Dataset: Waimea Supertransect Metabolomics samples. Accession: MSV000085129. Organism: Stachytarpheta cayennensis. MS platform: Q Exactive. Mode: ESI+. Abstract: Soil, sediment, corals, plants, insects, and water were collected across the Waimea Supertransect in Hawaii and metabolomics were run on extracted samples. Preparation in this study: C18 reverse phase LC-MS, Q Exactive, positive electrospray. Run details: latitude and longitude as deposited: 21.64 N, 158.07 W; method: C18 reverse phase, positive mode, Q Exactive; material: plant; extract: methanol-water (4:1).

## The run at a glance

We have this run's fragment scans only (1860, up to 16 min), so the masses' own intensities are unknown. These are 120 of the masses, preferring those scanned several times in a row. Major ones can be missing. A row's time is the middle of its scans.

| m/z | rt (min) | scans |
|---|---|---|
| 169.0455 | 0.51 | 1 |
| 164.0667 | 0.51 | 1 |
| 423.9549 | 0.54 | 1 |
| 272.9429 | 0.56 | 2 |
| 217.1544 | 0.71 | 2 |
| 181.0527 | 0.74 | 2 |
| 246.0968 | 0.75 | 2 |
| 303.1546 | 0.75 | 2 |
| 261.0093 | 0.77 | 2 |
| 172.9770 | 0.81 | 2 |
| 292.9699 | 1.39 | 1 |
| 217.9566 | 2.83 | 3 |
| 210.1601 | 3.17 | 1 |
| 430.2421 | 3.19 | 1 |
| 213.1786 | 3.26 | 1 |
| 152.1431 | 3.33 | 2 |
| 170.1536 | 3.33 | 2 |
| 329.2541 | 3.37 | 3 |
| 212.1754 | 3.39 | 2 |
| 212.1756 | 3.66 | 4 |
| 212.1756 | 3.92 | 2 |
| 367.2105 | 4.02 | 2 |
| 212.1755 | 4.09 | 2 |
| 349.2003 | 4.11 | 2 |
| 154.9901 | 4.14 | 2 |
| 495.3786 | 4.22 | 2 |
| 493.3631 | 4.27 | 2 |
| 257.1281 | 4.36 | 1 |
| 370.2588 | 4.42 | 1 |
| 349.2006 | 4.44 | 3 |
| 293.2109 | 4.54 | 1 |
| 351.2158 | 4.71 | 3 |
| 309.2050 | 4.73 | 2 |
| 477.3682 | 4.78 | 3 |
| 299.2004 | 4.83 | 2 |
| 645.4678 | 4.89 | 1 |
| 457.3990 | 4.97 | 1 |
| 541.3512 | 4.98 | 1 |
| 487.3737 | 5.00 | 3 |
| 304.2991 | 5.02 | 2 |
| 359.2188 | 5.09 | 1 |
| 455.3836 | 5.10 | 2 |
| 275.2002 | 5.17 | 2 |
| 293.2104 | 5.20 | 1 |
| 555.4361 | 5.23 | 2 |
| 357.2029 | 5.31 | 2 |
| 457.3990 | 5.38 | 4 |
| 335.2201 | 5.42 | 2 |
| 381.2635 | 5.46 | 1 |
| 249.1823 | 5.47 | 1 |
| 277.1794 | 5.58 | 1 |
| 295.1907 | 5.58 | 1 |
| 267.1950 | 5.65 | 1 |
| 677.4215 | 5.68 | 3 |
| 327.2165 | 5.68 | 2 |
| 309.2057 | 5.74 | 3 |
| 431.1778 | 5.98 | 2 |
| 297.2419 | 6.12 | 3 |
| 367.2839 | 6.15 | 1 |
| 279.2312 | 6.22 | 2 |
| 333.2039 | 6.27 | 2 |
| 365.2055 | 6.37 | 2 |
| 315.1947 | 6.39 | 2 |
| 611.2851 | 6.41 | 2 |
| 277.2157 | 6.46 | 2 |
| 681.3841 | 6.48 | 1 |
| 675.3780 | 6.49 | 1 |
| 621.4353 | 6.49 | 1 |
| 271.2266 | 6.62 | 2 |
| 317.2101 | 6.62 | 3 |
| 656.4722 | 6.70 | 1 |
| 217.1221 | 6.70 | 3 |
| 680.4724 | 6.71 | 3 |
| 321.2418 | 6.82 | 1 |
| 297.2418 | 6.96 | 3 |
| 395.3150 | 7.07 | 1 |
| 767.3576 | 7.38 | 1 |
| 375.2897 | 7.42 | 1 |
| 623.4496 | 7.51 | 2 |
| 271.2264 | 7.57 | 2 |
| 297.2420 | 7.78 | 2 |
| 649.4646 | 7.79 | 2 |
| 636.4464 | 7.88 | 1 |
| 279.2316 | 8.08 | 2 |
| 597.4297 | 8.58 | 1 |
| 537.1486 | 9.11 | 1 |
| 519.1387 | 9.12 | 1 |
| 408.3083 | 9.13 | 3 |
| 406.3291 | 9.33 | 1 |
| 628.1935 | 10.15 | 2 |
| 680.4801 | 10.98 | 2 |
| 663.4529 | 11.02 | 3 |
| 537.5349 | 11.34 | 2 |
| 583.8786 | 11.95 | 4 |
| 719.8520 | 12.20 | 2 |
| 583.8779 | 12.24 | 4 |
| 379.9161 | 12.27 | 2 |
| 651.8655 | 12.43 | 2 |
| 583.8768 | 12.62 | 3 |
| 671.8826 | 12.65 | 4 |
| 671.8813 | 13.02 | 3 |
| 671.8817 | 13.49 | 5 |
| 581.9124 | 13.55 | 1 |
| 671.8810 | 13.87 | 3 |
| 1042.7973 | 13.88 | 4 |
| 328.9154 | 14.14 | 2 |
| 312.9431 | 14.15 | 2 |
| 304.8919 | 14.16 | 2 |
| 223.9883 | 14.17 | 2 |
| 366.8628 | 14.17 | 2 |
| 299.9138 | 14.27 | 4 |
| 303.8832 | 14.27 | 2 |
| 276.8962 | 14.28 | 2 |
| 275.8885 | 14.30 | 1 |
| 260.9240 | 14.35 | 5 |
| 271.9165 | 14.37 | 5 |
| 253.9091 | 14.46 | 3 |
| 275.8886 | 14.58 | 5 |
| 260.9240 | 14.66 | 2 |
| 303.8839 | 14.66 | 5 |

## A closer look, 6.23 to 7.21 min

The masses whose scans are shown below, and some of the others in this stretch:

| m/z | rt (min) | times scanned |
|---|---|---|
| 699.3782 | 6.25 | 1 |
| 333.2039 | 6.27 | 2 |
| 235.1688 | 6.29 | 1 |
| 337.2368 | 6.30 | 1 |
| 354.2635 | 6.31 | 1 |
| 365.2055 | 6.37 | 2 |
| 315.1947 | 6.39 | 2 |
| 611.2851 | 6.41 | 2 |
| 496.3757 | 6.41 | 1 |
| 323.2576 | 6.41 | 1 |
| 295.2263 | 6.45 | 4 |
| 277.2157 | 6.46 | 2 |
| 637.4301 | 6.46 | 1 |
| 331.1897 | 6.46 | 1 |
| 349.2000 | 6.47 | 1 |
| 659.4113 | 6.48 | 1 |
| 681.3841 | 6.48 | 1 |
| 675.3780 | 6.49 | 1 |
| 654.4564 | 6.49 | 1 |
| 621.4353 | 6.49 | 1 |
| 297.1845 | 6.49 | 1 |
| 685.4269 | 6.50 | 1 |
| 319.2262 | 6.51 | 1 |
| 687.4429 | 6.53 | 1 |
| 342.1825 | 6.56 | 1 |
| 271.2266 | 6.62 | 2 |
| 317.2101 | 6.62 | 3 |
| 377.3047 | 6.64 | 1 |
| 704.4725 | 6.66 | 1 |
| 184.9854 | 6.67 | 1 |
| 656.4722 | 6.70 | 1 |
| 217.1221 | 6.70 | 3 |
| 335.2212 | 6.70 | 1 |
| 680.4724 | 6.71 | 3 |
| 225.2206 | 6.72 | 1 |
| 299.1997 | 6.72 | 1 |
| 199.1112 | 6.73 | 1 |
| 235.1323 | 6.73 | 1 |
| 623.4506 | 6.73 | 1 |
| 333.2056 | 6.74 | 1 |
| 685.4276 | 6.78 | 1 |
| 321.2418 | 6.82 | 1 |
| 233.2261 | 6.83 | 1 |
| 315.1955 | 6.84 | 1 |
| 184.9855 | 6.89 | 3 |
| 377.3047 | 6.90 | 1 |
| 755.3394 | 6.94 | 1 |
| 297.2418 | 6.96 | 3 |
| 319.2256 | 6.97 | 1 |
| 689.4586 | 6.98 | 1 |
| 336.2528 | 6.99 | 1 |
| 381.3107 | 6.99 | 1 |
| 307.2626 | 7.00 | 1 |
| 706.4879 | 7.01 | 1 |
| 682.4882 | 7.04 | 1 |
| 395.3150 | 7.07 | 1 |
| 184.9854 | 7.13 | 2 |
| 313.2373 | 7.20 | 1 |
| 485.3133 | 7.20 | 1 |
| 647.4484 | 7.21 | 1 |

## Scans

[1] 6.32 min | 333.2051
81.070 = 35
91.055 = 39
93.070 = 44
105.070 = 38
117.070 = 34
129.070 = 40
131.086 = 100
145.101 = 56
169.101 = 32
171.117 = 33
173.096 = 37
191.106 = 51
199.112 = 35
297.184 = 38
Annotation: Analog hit: FA 20:5;O | [M+H-H2O]+ | delta +31.9898 | +O2. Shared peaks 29, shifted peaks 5. That gives C20H29O4+. The link is tentative.
Annotated peaks: 81.070 = C6H9+; 91.055 = C7H7+; 93.070 = C7H9+; 105.070 = C8H9+; 117.070 = C9H9+; 129.070 = C10H9+; 131.086 = C10H11+; 145.101 = C11H13+; 169.101 = C13H13+; 171.117 = C13H15+; 191.106 = C12H15O2+; 199.112 = C14H15O+; 297.184 = C20H25O2+ (2 H2O lost)

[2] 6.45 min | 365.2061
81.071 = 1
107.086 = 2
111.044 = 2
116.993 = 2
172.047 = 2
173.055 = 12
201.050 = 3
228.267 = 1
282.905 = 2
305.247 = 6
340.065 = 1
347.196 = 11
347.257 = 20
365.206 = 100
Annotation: Mass differences fit H2O to 347.196. Low-mass fragments fit 111.044 C6H7O2+, 107.086 C8H11+.

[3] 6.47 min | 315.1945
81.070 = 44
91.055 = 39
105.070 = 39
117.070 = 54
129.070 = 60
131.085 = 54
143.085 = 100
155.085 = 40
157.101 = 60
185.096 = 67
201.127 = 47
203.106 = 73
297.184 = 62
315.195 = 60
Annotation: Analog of 15-deoxy-PGJ2 (CCCCCC=CC=C1C(=O)C=CC1CC=CCCCC(=O)O); mass difference -2.0157, -H2. 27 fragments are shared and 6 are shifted. Ion C20H27O3+, neutral C20H26O3. The scaffold is a hypothesis.
Annotated peaks: 81.070 = C6H9+; 91.055 = C7H7+; 105.070 = C8H9+; 117.070 = C9H9+; 129.070 = C10H9+; 131.085 = C10H11+; 143.085 = C11H11+; 155.085 = C12H11+; 157.101 = C12H13+; 185.096 = C13H13O+; 201.127 = C14H17O+; 297.184 = C20H25O2+ (H2O lost); 315.195 = precursor

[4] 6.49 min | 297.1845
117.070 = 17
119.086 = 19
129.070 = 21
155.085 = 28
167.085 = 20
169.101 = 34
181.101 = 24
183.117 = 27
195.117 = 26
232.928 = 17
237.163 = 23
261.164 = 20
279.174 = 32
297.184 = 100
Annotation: Ion formula C20H25O2+; adduct and structure open.
Annotated peaks: 117.070 = C9H9+; 119.086 = C9H11+; 129.070 = C10H9+; 155.085 = C12H11+; 167.085 = C13H11+; 169.101 = C13H13+; 181.101 = C14H13+; 183.117 = C14H15+; 195.117 = C15H15+; 237.163 = C18H21+ (C2H4O2 lost); 261.164 = C20H21+ (2 H2O lost); 279.174 = C20H23O+ (H2O lost); 297.184 = precursor

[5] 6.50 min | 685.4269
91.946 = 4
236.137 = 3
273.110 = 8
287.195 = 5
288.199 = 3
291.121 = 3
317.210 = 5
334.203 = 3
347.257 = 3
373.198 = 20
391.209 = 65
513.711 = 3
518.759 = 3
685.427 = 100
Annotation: Unknown.

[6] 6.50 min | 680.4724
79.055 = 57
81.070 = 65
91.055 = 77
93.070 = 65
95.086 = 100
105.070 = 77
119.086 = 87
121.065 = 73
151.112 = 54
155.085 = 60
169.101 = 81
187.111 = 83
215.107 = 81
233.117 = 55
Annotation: Best ion formula, uncertain: C38H66NO9+.
Annotated peaks: 79.055 = C6H7+; 81.070 = C6H9+; 91.055 = C7H7+; 93.070 = C7H9+; 95.086 = C7H11+; 105.070 = C8H9+; 119.086 = C9H11+; 121.065 = C8H9O+; 151.112 = C10H15O+; 155.085 = C12H11+; 169.101 = C13H13+; 187.111 = C13H15O+; 215.107 = C14H15O2+; 233.117 = C14H17O3+

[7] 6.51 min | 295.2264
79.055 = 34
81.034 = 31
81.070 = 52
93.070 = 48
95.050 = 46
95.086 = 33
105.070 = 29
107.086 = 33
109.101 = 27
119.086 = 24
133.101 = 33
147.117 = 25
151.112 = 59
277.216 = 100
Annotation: Tentatively the lipid FA 18:3;O (C18H30O3, [M+H]+).
Annotated peaks: 79.055 = C6H7+; 81.034 = C5H5O+; 81.070 = C6H9+; 93.070 = C7H9+; 95.050 = C6H7O+; 95.086 = C7H11+; 105.070 = C8H9+; 107.086 = C8H11+; 109.101 = C8H13+; 119.086 = C9H11+; 133.101 = C10H13+; 147.117 = C11H15+; 151.112 = C10H15O+; 277.216 = C18H29O2+ (H2O lost)

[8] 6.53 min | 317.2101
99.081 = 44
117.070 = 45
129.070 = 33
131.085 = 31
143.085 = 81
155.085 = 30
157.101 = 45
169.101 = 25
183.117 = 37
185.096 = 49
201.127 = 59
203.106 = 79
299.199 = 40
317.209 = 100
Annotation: C20H28O3, [M+H]+: 15-deoxy-PGJ2 or an isomer (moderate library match). CCCCCC=CC=C1C(=O)C=CC1CC=CCCCC(=O)O The isomer CCCCC=CC=CC1=C(C=CCCCCC(=O)O)CCC1=O fits about as well. (Lipids and lipid-like molecules / Fatty Acyls).
Annotated peaks: 117.070 = C9H9+; 129.070 = C10H9+; 131.085 = C10H11+; 143.085 = C11H11+; 155.085 = C12H11+; 157.101 = C12H13+; 169.101 = C13H13+; 183.117 = C14H15+; 185.096 = C13H13O+; 201.127 = C14H17O+; 317.209 = precursor

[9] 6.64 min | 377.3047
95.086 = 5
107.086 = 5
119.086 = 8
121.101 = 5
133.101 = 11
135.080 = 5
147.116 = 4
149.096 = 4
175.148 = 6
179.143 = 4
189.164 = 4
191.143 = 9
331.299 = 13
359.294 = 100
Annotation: C24H41O3+; most likely C24H40O3 as [M+H]+. No structure assigned.
Chance of each structure for C24H40O3 [M+H]+: CCCCCc1oc(C=CCCCCCCCCCCC(=O)O)c(C)c1C (in silico): 0.12; something else: 0.88
Annotated peaks: 95.086 = C7H11+; 107.086 = C8H11+; 119.086 = C9H11+; 121.101 = C9H13+; 133.101 = C10H13+; 135.080 = C9H11O+; 175.148 = C13H19+; 191.143 = C13H19O+; 331.299 = C23H39O+ (CH2O2 lost); 359.294 = C24H39O2+ (H2O lost)

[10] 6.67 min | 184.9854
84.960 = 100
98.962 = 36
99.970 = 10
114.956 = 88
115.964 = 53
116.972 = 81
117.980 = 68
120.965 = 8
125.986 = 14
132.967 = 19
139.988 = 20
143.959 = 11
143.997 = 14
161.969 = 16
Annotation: Likely inorganic or metal-containing ion.

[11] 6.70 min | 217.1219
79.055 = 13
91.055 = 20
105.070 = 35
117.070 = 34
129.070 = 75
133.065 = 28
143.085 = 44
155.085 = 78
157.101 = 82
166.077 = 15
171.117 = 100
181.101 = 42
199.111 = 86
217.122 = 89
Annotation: Ion formula C14H17O2+; adduct and structure open.
Annotated peaks: 79.055 = C6H7+; 91.055 = C7H7+; 105.070 = C8H9+; 117.070 = C9H9+; 129.070 = C10H9+ (C4H8O2 lost); 133.065 = C9H9O+ (C5H8O lost); 143.085 = C11H11+ (C3H6O2 lost); 155.085 = C12H11+ (C2H6O2 lost); 157.101 = C12H13+ (C2H4O2 lost); 166.077 = C13H10+•; 171.117 = C13H15+ (CH2O2 lost); 181.101 = C14H13+ (2 H2O lost); 199.111 = C14H15O+ (H2O lost); 217.122 = precursor

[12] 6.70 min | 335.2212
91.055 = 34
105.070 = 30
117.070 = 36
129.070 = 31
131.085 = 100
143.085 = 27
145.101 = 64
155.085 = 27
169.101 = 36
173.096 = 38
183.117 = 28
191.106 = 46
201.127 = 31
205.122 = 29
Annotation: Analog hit: 11-deoxy Prostaglandin F2-beta | CCCCCC(O)C=CC1CCC(O)C1CC=CCCCC(=O)O | [M+H]+ | delta -4.0313 | -H4. 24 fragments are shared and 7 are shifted. That gives C20H30O4 ([M+H]+). The scaffold is a hypothesis.
Annotated peaks: 91.055 = C7H7+; 105.070 = C8H9+; 117.070 = C9H9+; 129.070 = C10H9+; 131.085 = C10H11+; 143.085 = C11H11+; 145.101 = C11H13+; 155.085 = C12H11+; 169.101 = C13H13+; 183.117 = C14H15+; 201.127 = C14H17O+; 205.122 = C13H17O2+

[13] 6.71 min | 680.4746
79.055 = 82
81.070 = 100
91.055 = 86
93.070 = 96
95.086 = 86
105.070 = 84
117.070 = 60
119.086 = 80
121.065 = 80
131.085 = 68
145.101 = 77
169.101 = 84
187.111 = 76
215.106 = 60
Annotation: Low-mass fragments fit 169.101 C13H13+, 145.101 C11H13+, 131.085 C10H11+, 121.065 C8H9O+, 119.086 C9H11+, 117.070 C9H9+, 105.070 C8H9+, 95.086 C7H11+, 93.070 C7H9+, 91.055 C7H7+, 81.070 C6H9+, 79.055 C6H7+. Often a marker: 91.055 (benzyl or tropylium); isomers are possible. Formula candidates: C38H66NO9+, score 0.20.

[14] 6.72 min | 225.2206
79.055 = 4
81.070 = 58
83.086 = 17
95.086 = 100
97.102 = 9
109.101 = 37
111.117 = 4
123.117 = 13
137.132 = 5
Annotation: Ion formula C15H29O+; adduct and structure open.
Annotated peaks: 81.070 = C6H9+; 83.086 = C6H11+; 95.086 = C7H11+; 97.102 = C7H13+; 109.101 = C8H13+; 123.117 = C9H15+; 137.132 = C10H17+ (C5H12O lost)

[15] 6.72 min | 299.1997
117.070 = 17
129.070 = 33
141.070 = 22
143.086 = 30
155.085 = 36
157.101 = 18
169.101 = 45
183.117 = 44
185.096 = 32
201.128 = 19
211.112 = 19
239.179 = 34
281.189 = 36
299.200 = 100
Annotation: Comes out with scan 12, and the two masses fit one molecule, C20H30O4, as [M+H]+ there and [M+H-2H2O]+ here. That would make the ion C20H27O2+.
Annotated peaks: 117.070 = C9H9+; 129.070 = C10H9+; 141.070 = C11H9+; 143.086 = C11H11+; 155.085 = C12H11+; 157.101 = C12H13+; 169.101 = C13H13+; 183.117 = C14H15+; 185.096 = C13H13O+; 201.128 = C14H17O+ (C6H10O lost); 211.112 = C15H15O+ (C5H12O lost); 239.179 = C18H23+ (C2H4O2 lost); 281.189 = C20H25O+ (H2O lost); 299.200 = precursor

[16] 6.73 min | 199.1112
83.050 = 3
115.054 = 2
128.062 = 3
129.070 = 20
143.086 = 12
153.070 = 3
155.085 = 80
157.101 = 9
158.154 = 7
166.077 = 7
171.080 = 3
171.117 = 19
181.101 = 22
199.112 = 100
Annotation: Ion formula C14H15O+; adduct and structure open.
Annotated peaks: 129.070 = C10H9+ (C4H6O lost); 143.086 = C11H11+ (C3H4O lost); 153.070 = C12H9+ (C2H6O lost); 155.085 = C12H11+ (C2H4O lost); 157.101 = C12H13+ (C2H2O lost); 171.117 = C13H15+ (CO lost); 181.101 = C14H13+ (H2O lost); 199.112 = precursor

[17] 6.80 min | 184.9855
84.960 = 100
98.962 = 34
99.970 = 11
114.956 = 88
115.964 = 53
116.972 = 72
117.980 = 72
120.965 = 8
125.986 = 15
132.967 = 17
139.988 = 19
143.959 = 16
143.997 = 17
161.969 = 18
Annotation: Likely inorganic or metal-containing ion.

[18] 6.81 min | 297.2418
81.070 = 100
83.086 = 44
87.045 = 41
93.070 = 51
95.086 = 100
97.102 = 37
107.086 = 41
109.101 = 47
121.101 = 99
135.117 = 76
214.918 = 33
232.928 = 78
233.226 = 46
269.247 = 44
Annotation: Ion formula C18H33O3+; adduct and structure open.
Annotated peaks: 81.070 = C6H9+; 83.086 = C6H11+; 87.045 = C4H7O2+; 93.070 = C7H9+; 95.086 = C7H11+; 97.102 = C7H13+; 107.086 = C8H11+; 109.101 = C8H13+; 121.101 = C9H13+; 135.117 = C10H15+; 233.226 = C17H29+ (CH2O2 + H2O lost); 269.247 = C17H33O2+ (CO lost)

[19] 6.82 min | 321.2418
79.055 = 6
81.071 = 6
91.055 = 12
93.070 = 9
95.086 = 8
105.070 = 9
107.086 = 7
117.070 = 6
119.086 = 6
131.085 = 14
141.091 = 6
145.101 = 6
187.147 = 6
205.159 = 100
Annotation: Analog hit: FA 18:3;O | [M+H]+ | delta +26.0157 | +C2H2. 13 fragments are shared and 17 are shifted. Ion C20H33O3+, neutral C20H32O3. The scaffold is a hypothesis.
Annotated peaks: 79.055 = C6H7+; 81.071 = C6H9+; 91.055 = C7H7+; 93.070 = C7H9+; 95.086 = C7H11+; 105.070 = C8H9+; 107.086 = C8H11+; 117.070 = C9H9+; 119.086 = C9H11+; 131.085 = C10H11+; 141.091 = C8H13O2+; 145.101 = C11H13+; 205.159 = C14H21O+

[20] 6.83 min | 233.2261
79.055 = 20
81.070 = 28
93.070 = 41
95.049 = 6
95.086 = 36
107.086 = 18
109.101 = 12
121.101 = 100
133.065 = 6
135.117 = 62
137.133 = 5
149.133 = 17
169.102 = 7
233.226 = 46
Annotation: Ion formula C17H29+; adduct and structure open.
Annotated peaks: 79.055 = C6H7+; 81.070 = C6H9+; 93.070 = C7H9+; 95.086 = C7H11+; 107.086 = C8H11+; 109.101 = C8H13+; 121.101 = C9H13+; 135.117 = C10H15+ (C7H14 lost); 137.133 = C10H17+ (C7H12 lost); 149.133 = C11H17+ (C6H12 lost); 233.226 = precursor

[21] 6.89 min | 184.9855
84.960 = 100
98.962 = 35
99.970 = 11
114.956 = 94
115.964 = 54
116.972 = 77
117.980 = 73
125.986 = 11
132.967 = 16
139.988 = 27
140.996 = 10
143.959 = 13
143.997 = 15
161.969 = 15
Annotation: Likely inorganic or metal-containing ion.

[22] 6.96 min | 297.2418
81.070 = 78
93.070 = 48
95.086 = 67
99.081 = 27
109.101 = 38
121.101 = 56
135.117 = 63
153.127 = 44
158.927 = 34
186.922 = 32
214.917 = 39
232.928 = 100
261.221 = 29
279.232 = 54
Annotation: Ion formula C18H33O3+; adduct and structure open.
Annotated peaks: 81.070 = C6H9+; 93.070 = C7H9+; 95.086 = C7H11+; 99.081 = C6H11O+; 109.101 = C8H13+; 121.101 = C9H13+; 135.117 = C10H15+; 153.127 = C10H17O+; 261.221 = C18H29O+ (2 H2O lost); 279.232 = C18H31O2+ (H2O lost)

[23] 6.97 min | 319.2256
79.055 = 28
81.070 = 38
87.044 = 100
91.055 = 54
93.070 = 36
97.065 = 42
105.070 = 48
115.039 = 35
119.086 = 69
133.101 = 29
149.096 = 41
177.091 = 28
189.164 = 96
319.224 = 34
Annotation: Ion formula C20H31O3+; adduct and structure open.
Annotated peaks: 79.055 = C6H7+; 81.070 = C6H9+; 87.044 = C4H7O2+; 91.055 = C7H7+; 93.070 = C7H9+; 97.065 = C6H9O+; 105.070 = C8H9+; 115.039 = C5H7O3+; 119.086 = C9H11+; 133.101 = C10H13+; 149.096 = C10H13O+; 177.091 = C11H13O2+; 189.164 = C14H21+; 319.224 = precursor

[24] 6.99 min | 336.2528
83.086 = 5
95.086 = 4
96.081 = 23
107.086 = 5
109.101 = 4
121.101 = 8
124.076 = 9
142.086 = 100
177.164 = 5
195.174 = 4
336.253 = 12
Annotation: Ion formula C20H34NO3+; adduct and structure open.
Annotated peaks: 83.086 = C6H11+; 95.086 = C7H11+; 96.081 = C6H10N+; 107.086 = C8H11+; 121.101 = C9H13+; 124.076 = C7H10NO+; 142.086 = C7H12NO2+; 177.164 = C13H21+; 195.174 = C13H23O+; 336.253 = precursor

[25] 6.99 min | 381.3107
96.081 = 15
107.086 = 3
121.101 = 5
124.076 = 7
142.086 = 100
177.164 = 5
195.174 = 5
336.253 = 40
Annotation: Ion formula C22H41N2O3+; adduct and structure open.
Annotated peaks: 96.081 = C6H10N+; 121.101 = C9H13+; 124.076 = C7H10NO+; 142.086 = C7H12NO2+; 177.164 = C13H21+; 195.174 = C13H23O+; 336.253 = C20H34NO3+ (C2H7N lost)

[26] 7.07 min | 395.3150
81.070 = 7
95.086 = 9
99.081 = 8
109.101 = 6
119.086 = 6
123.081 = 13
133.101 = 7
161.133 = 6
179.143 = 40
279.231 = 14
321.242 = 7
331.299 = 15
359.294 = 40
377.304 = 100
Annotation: C24H43O4+; most likely C24H42O4 as [M+H]+. No structure assigned.
Annotated peaks: 81.070 = C6H9+; 95.086 = C7H11+; 99.081 = C6H11O+; 109.101 = C8H13+; 119.086 = C9H11+; 123.081 = C8H11O+; 133.101 = C10H13+; 161.133 = C12H17+; 179.143 = C12H19O+; 279.231 = C18H31O2+; 321.242 = C20H33O3+ (C4H10O lost); 359.294 = C24H39O2+ (2 H2O lost); 377.304 = C24H41O3+ (H2O lost)

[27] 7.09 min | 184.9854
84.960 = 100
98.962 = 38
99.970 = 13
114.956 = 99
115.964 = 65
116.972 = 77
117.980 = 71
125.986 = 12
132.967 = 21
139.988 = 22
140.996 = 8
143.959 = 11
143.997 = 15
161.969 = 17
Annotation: Likely inorganic or metal-containing ion.

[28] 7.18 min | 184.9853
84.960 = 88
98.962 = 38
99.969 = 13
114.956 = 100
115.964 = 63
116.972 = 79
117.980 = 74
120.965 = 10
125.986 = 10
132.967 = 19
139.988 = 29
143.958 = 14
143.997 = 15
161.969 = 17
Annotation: Likely inorganic or metal-containing ion.

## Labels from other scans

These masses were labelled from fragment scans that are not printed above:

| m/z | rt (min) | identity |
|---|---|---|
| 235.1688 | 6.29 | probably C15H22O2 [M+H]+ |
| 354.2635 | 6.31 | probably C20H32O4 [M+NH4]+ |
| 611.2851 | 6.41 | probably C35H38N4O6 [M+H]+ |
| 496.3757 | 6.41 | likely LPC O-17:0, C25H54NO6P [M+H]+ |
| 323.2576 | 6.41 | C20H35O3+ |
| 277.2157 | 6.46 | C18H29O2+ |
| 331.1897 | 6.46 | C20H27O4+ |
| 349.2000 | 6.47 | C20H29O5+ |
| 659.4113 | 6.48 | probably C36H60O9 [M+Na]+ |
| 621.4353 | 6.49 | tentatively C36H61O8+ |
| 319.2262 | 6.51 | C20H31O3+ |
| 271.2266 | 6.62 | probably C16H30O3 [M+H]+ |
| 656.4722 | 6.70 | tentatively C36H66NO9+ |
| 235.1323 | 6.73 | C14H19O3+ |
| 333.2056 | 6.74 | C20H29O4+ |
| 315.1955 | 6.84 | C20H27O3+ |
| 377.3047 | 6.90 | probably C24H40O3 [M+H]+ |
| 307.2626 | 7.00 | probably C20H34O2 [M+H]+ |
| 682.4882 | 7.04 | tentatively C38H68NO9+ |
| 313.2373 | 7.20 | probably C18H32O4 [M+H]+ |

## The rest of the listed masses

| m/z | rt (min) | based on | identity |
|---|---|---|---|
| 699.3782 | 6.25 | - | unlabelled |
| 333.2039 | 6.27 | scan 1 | C20H29O4+ |
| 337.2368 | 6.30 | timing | probably [M+H]+ of the molecule that gives 354.2635 (C20H32O4) |
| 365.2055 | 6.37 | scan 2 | unlabelled |
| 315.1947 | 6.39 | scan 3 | C20H27O3+ |
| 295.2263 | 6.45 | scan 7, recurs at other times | tentatively FA 18:3;O, C18H30O3 [M+H]+ (perhaps background, or a peak's tail) |
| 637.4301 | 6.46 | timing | probably [M+H]+ of the molecule that gives 659.4113 (C36H60O9) |
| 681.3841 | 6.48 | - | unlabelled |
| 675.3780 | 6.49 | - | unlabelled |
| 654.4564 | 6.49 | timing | probably [M+NH4]+ of the molecule that gives 659.4113 (C36H60O9) |
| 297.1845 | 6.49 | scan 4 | C20H25O2+ |
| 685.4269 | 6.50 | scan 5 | unlabelled |
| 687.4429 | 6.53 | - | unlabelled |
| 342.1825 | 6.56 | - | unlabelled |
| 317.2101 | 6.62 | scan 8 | tentatively 15-deoxy-PGJ2 or an isomer, C20H28O3 [M+H]+ |
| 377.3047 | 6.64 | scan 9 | probably C24H40O3 [M+H]+ |
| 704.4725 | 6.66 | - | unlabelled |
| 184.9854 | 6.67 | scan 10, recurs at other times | probably an inorganic or metal-containing ion (perhaps background, or a peak's tail) |
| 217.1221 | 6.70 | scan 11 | C14H17O2+ |
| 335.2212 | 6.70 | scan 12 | probably C20H30O4 [M+H]+ |
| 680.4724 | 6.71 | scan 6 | tentatively C38H66NO9+ |
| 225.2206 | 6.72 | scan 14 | C15H29O+ |
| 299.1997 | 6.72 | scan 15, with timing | probably [M+H-2H2O]+ of the molecule that gives 335.2212 (C20H30O4) |
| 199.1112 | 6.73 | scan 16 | C14H15O+ |
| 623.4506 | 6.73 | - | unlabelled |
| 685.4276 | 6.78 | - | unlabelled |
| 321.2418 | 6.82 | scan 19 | probably C20H32O3 [M+H]+ |
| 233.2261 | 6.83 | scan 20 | C17H29+ |
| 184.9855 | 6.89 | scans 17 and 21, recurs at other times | probably an inorganic or metal-containing ion (perhaps background, or a peak's tail) |
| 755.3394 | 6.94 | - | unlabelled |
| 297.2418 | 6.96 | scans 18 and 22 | C18H33O3+ |
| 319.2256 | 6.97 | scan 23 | C20H31O3+ |
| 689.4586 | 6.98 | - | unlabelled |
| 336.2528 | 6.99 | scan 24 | C20H34NO3+ |
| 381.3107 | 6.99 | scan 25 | C22H41N2O3+ |
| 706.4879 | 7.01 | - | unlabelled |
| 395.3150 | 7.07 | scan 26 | probably C24H42O4 [M+H]+ |
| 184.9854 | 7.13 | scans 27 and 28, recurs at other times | probably an inorganic or metal-containing ion (perhaps background, or a peak's tail) |
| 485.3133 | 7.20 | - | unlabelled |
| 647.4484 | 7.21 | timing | probably [2M+Na]+ of the molecule that gives 313.2373 (C18H32O4) |

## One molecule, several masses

- At 6.31 min, 2 masses probably come from one molecule, C20H32O4: 354.2635 [M+NH4]+ and 337.2368 [M+H]+.
- At 6.48 min, 3 masses probably come from one molecule, C36H60O9: 659.4113 [M+Na]+, 637.4301 [M+H]+ and 654.4564 [M+NH4]+.
- At 6.70 min, 2 masses probably come from one molecule, C20H30O4: 335.2212 [M+H]+ and 299.1997 [M+H-2H2O]+.
- At 7.20 min, 2 masses probably come from one molecule, C18H32O4: 313.2373 [M+H]+ and 647.4484 [2M+Na]+.